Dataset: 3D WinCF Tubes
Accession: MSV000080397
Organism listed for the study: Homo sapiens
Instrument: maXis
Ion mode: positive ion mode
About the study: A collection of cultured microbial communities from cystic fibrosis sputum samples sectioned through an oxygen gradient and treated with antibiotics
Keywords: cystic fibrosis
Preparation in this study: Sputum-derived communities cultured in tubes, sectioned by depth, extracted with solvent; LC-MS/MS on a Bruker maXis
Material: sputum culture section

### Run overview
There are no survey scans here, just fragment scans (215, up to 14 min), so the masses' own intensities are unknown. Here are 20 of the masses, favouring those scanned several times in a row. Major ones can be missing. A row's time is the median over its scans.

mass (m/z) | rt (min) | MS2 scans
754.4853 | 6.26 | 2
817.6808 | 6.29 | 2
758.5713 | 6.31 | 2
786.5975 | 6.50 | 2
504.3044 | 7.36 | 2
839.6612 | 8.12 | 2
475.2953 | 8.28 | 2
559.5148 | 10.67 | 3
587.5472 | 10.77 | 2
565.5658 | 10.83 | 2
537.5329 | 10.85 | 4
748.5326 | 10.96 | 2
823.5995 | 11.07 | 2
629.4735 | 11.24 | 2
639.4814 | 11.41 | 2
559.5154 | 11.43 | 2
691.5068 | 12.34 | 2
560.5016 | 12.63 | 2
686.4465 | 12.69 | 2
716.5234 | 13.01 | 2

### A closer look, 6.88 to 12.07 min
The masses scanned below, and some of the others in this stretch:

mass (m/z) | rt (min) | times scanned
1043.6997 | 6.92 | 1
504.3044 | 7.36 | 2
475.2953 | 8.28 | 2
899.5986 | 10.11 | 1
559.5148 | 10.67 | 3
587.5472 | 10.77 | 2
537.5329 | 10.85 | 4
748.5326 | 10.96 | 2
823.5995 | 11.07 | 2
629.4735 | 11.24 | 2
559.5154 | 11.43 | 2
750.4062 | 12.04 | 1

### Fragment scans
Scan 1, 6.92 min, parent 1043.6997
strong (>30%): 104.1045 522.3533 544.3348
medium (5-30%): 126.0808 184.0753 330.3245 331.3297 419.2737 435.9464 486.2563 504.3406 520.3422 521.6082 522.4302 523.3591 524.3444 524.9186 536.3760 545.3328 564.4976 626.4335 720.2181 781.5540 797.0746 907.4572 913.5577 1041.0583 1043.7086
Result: Composition C52H105N2O14P2+; not identified further. This ion alone may not settle the call. Much of the strong signal is not assigned to this ion.

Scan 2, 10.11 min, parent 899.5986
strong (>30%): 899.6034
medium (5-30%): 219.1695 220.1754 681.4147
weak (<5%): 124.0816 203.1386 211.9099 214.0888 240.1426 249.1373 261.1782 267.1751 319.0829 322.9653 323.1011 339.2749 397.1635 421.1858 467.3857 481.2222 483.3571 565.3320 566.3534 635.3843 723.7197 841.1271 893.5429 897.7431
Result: Ion formula probably C56H83O9+. This ion alone may not settle the call.

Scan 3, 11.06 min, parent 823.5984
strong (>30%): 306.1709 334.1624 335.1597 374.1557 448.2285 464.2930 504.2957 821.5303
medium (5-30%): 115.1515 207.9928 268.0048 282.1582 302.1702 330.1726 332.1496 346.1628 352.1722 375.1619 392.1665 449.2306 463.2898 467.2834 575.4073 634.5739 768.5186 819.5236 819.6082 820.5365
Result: Ion formula probably C46H84N2O8P+. This ion alone may not settle the call.
Peaks:
- m/z 302.1702 C11H29NO6P+
- m/z 306.1709 C17H24NO4+
- m/z 332.1496 C18H22NO5+
- m/z 463.2898 C22H44N2O6P+
- m/z 464.2930 C26H43NO4P+
- m/z 467.2834 C21H44N2O7P+
- m/z 634.5739 C40H76NO4+

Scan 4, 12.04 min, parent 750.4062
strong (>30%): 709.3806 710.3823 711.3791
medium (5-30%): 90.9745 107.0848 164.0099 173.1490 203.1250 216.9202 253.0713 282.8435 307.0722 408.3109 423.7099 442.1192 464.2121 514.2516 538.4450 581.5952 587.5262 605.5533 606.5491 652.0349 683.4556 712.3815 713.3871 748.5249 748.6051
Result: Ranked ion formulas (unconfirmed): C39H60NO13+ 0.18.

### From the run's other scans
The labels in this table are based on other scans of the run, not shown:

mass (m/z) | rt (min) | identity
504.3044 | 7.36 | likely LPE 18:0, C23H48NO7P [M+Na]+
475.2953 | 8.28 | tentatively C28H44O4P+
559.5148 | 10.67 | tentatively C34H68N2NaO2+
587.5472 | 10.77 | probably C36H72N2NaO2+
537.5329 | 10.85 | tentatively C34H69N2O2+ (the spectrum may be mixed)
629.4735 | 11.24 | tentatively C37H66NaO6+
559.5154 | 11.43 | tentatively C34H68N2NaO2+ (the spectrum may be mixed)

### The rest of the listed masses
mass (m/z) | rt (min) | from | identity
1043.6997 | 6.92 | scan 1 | probably C52H105N2O14P2+ (the spectrum may be mixed)
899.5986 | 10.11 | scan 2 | tentatively C56H83O9+
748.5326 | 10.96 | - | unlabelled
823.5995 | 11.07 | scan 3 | tentatively C46H84N2O8P+
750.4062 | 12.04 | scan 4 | unlabelled